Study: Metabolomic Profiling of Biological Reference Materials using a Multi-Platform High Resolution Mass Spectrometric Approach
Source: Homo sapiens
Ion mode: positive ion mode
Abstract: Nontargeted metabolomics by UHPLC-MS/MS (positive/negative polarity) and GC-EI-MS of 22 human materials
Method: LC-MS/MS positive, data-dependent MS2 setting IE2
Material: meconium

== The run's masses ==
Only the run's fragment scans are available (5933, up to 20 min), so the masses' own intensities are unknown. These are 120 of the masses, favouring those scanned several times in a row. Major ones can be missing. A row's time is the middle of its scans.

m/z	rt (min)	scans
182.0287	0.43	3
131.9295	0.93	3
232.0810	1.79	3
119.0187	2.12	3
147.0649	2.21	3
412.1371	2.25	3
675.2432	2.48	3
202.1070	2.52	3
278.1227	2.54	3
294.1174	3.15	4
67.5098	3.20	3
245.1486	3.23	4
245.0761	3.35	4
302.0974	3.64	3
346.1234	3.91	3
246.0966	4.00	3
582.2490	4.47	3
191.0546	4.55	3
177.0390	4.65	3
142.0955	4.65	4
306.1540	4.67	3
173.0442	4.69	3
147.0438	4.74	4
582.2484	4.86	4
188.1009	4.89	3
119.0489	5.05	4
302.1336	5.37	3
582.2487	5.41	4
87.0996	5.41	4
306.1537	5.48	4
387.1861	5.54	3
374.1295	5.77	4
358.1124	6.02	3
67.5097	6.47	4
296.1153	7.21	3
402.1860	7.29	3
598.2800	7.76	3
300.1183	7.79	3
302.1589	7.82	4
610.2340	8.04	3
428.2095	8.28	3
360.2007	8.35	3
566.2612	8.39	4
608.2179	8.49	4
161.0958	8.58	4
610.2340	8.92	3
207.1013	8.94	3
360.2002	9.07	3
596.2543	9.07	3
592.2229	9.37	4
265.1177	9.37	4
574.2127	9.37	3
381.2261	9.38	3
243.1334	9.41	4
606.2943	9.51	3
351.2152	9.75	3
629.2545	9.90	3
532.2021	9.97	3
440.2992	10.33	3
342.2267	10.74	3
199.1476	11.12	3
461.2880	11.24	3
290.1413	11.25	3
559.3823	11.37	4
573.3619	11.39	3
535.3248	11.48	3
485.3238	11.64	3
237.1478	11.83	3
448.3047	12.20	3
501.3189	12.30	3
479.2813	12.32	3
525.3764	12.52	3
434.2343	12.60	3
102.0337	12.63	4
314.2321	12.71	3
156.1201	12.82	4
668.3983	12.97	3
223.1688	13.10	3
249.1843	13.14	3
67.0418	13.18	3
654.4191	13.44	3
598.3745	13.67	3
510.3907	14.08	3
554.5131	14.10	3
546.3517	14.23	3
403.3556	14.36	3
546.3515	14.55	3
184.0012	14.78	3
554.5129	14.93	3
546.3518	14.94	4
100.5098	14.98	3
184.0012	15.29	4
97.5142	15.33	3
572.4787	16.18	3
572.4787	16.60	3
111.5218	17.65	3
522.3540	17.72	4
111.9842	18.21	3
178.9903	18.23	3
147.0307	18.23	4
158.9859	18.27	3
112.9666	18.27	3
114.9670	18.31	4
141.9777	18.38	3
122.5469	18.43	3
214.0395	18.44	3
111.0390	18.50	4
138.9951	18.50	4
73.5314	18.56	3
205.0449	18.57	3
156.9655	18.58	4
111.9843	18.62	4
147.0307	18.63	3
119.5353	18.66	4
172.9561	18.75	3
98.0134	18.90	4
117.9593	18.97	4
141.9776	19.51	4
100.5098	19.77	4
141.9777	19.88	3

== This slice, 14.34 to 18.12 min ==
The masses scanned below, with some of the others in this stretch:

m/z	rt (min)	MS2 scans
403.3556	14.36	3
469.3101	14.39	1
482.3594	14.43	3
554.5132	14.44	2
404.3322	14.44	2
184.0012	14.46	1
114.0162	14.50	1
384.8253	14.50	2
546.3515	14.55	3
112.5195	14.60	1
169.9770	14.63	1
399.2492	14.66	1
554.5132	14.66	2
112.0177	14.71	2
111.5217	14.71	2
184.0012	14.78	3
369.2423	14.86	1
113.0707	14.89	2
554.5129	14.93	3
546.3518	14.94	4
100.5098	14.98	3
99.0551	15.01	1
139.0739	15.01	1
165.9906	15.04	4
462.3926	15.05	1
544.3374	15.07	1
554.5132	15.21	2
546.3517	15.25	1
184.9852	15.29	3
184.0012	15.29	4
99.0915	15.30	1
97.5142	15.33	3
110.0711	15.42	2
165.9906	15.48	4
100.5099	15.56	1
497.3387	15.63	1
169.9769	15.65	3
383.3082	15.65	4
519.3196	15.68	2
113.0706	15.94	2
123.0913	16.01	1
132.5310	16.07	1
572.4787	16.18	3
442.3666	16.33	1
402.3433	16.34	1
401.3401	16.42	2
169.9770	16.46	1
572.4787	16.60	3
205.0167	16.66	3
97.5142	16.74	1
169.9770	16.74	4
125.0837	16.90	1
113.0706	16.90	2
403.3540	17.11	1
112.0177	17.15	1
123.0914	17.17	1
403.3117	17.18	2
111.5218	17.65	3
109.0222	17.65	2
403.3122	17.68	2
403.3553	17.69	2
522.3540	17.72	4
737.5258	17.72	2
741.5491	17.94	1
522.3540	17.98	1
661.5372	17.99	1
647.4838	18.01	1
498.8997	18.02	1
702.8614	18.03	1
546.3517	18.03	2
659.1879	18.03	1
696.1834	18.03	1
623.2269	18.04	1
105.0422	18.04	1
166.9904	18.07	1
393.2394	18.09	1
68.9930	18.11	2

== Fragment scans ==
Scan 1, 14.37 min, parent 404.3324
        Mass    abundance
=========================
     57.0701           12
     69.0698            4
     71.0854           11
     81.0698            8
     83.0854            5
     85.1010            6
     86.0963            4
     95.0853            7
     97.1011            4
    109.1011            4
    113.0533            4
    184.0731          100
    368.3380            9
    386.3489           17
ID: Fragments with one fitting formula: 95.0853 C7H11+, 85.1010 C6H13+, 83.0854 C6H11+, 81.0698 C6H9+, 71.0854 C5H11+, 57.0701 C4H9+.

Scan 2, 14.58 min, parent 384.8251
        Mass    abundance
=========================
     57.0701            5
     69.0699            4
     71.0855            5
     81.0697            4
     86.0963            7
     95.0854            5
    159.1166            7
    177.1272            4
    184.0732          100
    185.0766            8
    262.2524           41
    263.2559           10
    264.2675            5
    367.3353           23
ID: Fragments with one fitting formula: 159.1166 C12H15+, 95.0854 C7H11+, 86.0963 C5H12N+.

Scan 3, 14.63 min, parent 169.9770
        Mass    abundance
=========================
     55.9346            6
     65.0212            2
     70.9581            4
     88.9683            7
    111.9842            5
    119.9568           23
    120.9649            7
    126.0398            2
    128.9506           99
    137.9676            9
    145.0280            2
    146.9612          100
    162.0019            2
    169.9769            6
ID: Likely inorganic or metal-containing ion. Estimated probability 0.80.

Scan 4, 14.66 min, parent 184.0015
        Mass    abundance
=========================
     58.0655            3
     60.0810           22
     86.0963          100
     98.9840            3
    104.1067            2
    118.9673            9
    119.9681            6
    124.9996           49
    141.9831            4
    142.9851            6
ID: Likely inorganic or metal-containing ion. This scan alone may not settle the call. Estimated probability 0.78.

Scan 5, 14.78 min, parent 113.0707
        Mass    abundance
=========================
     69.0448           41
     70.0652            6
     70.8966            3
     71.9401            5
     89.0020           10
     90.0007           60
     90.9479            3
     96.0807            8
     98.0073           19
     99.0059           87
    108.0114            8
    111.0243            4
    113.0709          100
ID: Best ion formula, uncertain: C5H9N2O+. Some main peaks are unassigned, so the spectrum may be mixed.

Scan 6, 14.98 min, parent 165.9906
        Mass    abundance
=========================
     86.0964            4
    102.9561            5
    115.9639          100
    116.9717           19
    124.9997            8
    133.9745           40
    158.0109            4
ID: Likely inorganic or metal-containing ion. Estimated probability 0.80.

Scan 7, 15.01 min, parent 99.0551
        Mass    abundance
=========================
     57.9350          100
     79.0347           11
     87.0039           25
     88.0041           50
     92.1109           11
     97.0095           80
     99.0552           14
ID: Best ion formula, uncertain: C4H7N2O+. Some main peaks are unassigned, so the spectrum may be mixed.

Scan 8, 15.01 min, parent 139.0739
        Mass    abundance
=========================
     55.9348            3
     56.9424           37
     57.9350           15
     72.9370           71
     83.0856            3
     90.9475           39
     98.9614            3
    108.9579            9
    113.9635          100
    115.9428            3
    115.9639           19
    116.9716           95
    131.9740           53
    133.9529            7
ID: Likely inorganic or metal-containing ion. Estimated probability 0.80.

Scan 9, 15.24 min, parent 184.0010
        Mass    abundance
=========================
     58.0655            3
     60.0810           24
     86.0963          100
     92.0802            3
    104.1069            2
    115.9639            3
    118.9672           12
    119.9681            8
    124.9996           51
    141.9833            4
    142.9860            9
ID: Likely inorganic or metal-containing ion. Estimated probability 0.80.

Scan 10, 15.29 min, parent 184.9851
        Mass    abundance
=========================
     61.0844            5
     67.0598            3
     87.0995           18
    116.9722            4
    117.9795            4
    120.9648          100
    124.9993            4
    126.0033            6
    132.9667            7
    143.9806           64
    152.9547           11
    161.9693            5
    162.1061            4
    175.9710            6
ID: Likely inorganic or metal-containing ion. Estimated probability 0.80.

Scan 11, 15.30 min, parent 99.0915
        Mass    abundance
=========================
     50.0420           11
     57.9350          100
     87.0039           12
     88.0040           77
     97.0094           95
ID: Best ion formula, uncertain: C5H11N2+. Some main peaks are unassigned, so the spectrum may be mixed.

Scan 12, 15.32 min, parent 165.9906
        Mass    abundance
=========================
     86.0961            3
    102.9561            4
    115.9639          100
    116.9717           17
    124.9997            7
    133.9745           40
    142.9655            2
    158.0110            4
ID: Likely inorganic or metal-containing ion. Estimated probability 0.80.

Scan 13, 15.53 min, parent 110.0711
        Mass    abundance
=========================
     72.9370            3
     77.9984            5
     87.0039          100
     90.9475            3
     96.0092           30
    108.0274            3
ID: Best ion formula, uncertain: C5H8N3+. This scan alone may not settle the call. Some main peaks are unassigned, so the spectrum may be mixed.

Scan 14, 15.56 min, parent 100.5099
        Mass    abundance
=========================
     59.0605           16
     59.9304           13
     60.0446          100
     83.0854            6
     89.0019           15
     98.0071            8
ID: Unknown.

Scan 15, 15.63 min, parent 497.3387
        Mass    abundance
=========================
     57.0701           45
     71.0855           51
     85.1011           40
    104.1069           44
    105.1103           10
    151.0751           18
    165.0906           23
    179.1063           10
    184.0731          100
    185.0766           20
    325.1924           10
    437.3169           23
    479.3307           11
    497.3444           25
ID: Losses from the precursor: C2H4O2 to 437.3169. Fragments with one fitting formula: 104.1069 C5H14NO+, 85.1011 C6H13+, 71.0855 C5H11+, 57.0701 C4H9+.

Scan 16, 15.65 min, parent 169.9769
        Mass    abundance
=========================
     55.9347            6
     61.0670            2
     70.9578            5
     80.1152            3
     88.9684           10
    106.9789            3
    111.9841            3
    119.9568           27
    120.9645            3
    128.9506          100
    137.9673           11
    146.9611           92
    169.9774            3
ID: Likely inorganic or metal-containing ion. Estimated probability 0.80.

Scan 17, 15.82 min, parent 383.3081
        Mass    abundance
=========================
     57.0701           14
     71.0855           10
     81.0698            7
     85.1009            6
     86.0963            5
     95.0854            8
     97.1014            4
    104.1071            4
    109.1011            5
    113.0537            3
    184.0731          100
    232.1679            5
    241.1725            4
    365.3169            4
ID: Fragments with one fitting formula: 109.1011 C8H13+, 95.0854 C7H11+, 85.1009 C6H13+, 81.0698 C6H9+, 71.0855 C5H11+, 57.0701 C4H9+.

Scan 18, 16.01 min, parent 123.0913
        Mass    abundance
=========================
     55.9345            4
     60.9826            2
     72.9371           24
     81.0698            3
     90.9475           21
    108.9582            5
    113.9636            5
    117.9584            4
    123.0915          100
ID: The ion is C7H11N2+. This scan alone may not settle the call.

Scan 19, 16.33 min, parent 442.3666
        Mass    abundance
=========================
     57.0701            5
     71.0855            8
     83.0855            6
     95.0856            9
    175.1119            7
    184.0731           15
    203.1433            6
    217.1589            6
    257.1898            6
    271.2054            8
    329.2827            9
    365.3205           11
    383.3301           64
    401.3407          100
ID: Best ion formula, uncertain: C29H48NO2+. Estimated probability 0.58.
Annotated peaks: 57.0701 C4H9+ | 71.0855 C5H11+ | 83.0855 C6H11+ | 95.0856 C7H11+ | 175.1119 C12H15O+ | 203.1433 C14H19O+ | 217.1589 C15H21O+ | 257.1898 C18H25O+ loss of C11H23NO | 271.2054 C19H27O+ loss of C10H21NO | 329.2827 C23H37O+ loss of C6H11NO | 365.3205 C27H41+ loss of C2H7NO2 | 383.3301 C27H43O+ loss of C2H5NO | 401.3407 C27H45O2+ loss of C2H3N

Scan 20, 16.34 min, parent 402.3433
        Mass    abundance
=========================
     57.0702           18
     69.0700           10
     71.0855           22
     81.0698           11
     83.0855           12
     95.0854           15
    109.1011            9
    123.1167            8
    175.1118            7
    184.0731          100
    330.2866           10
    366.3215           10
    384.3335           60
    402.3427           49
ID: Losses from the precursor: H2O to 384.3335, 2 H2O to 366.3215. Fragments with one fitting formula: 123.1167 C9H15+, 109.1011 C8H13+, 95.0854 C7H11+, 83.0855 C6H11+, 81.0698 C6H9+, 71.0855 C5H11+, 69.0700 C5H9+, 57.0702 C4H9+.

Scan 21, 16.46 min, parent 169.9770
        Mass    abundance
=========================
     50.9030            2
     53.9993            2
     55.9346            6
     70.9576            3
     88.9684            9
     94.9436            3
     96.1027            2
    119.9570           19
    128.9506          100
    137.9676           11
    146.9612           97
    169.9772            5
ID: Likely inorganic or metal-containing ion. Estimated probability 0.80.

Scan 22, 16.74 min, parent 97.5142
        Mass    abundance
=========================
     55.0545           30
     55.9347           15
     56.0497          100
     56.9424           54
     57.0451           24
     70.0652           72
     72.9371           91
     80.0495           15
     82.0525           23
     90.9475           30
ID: No confident match or formula.

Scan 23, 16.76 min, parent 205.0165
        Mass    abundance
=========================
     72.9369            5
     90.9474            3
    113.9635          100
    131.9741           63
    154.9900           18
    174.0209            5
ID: Likely inorganic or metal-containing ion. Estimated probability 0.80.

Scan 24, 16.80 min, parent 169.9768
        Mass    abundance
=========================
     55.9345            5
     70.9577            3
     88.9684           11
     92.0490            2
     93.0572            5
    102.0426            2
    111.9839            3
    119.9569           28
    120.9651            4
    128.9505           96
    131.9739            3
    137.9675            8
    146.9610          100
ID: Likely inorganic or metal-containing ion. Estimated probability 0.80.

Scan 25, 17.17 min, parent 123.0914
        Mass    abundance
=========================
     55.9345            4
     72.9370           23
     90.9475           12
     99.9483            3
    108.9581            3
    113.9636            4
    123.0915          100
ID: Best ion formula, uncertain: C7H11N2+. The call may need more than this one scan.

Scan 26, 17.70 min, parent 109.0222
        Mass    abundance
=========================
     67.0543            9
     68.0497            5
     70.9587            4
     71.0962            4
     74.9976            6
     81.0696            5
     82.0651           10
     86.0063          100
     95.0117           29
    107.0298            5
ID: Unknown.

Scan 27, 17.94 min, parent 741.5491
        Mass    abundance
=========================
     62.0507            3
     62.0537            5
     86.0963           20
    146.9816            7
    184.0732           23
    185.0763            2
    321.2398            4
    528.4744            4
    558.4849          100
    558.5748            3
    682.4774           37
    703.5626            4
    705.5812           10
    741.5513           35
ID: Ion C39H79N2NaO7P+, likely [M+Na]+ of C39H79N2O7P; structure open. Estimated probability 0.96. Likely class: Sphingolipids.
Annotated peaks: 86.0963 C5H12N+ | 146.9816 C2H5NaO4P+ | 528.4744 C33H63NNaO2+ | 558.4849 C34H65NNaO3+ loss of C5H14NO4P | 682.4774 C36H70NNaO7P+ loss of C3H9N | 741.5513 C39H79N2NaO7P+ precursor

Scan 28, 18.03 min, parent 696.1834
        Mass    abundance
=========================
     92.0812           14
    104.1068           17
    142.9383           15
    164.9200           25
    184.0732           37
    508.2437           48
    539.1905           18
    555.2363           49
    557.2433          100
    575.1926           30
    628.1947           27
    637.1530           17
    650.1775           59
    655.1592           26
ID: Losses from the precursor: CH2O2 to 650.1775. Fragments with one fitting formula: 104.1068 C5H14NO+.

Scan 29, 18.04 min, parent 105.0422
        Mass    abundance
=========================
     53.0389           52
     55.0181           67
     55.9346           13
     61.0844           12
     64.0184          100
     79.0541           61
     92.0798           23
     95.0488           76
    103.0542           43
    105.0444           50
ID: The ion is C4H6N2Na+. This ion alone may not settle the call.

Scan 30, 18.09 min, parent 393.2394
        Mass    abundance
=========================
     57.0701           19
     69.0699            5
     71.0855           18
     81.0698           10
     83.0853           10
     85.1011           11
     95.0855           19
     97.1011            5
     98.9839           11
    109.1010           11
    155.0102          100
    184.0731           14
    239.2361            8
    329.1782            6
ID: The ion is C19H38O6P+. Estimated probability 1.00. Likely class: Glycerophospholipids.
Annotated peaks: 57.0701 C4H9+ | 69.0699 C5H9+ | 71.0855 C5H11+ | 81.0698 C6H9+ | 83.0853 C6H11+ | 85.1011 C6H13+ | 95.0855 C7H11+ | 97.1011 C7H13+ | 98.9839 H4O4P+ | 109.1010 C8H13+ | 155.0102 C3H8O5P+ | 239.2361 C16H31O+ loss of C3H7O5P

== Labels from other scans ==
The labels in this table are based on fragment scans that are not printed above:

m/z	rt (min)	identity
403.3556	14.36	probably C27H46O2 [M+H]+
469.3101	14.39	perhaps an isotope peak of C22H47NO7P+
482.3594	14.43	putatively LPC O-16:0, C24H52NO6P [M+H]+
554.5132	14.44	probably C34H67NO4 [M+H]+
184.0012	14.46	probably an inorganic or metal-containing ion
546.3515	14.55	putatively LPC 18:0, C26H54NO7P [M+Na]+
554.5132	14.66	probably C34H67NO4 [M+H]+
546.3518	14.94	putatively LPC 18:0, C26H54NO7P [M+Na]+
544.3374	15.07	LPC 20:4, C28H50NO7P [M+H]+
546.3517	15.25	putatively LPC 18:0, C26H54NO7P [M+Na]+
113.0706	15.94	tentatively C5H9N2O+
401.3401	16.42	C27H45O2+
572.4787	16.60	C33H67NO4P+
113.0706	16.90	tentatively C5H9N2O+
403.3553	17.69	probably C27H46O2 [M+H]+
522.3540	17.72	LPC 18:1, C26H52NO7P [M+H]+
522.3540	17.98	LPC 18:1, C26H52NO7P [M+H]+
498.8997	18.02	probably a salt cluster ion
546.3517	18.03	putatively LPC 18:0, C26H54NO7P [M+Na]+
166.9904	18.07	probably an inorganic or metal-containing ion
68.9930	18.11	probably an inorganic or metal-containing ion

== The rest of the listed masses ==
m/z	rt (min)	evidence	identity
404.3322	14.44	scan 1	unlabelled
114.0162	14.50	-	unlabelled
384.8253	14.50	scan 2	unlabelled
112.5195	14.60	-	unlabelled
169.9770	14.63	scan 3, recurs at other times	probably an inorganic or metal-containing ion (perhaps background, or a peak's tail)
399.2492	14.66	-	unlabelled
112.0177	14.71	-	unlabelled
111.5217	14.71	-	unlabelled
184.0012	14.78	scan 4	probably an inorganic or metal-containing ion
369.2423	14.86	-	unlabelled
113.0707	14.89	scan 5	tentatively C5H9N2O+ (the spectrum may be mixed)
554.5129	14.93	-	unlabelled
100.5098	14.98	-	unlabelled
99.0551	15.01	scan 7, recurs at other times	tentatively C4H7N2O+ (the spectrum may be mixed) (perhaps background, or a peak's tail)
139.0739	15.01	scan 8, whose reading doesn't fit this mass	unlabelled
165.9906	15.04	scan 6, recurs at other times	probably an inorganic or metal-containing ion (perhaps background, or a peak's tail)
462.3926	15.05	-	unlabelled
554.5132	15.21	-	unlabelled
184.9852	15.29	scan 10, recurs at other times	probably an inorganic or metal-containing ion (perhaps background, or a peak's tail)
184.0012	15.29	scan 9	probably an inorganic or metal-containing ion
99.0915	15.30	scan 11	tentatively C5H11N2+ (the spectrum may be mixed)
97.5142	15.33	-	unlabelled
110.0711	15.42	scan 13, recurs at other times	tentatively C5H8N3+ (the spectrum may be mixed) (perhaps background, or a peak's tail)
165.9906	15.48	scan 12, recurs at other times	probably an inorganic or metal-containing ion (perhaps background, or a peak's tail)
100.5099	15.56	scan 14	unlabelled
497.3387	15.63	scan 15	unlabelled
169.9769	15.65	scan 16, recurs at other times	probably an inorganic or metal-containing ion (perhaps background, or a peak's tail)
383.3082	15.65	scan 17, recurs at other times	unlabelled (perhaps background, or a peak's tail)
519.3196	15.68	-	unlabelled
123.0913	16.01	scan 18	probably C7H11N2+
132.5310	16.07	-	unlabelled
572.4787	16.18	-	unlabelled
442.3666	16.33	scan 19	tentatively C29H48NO2+
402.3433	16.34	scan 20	unlabelled
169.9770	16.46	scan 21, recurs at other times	probably an inorganic or metal-containing ion (perhaps background, or a peak's tail)
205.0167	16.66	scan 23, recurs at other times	probably an inorganic or metal-containing ion (perhaps background, or a peak's tail)
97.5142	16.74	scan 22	unlabelled
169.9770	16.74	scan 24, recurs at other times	probably an inorganic or metal-containing ion (perhaps background, or a peak's tail)
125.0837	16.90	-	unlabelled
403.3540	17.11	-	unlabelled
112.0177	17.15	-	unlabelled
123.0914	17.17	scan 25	tentatively C7H11N2+
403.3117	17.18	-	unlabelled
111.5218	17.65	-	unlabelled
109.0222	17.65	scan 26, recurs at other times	unlabelled (perhaps background, or a peak's tail)
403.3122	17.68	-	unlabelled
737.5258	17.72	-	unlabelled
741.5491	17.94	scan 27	probably C39H79N2O7P [M+Na]+
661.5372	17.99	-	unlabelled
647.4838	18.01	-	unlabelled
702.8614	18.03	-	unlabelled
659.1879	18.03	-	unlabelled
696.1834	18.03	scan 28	unlabelled
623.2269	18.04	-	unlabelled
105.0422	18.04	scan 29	probably C4H6N2Na+
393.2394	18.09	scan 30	C19H38O6P+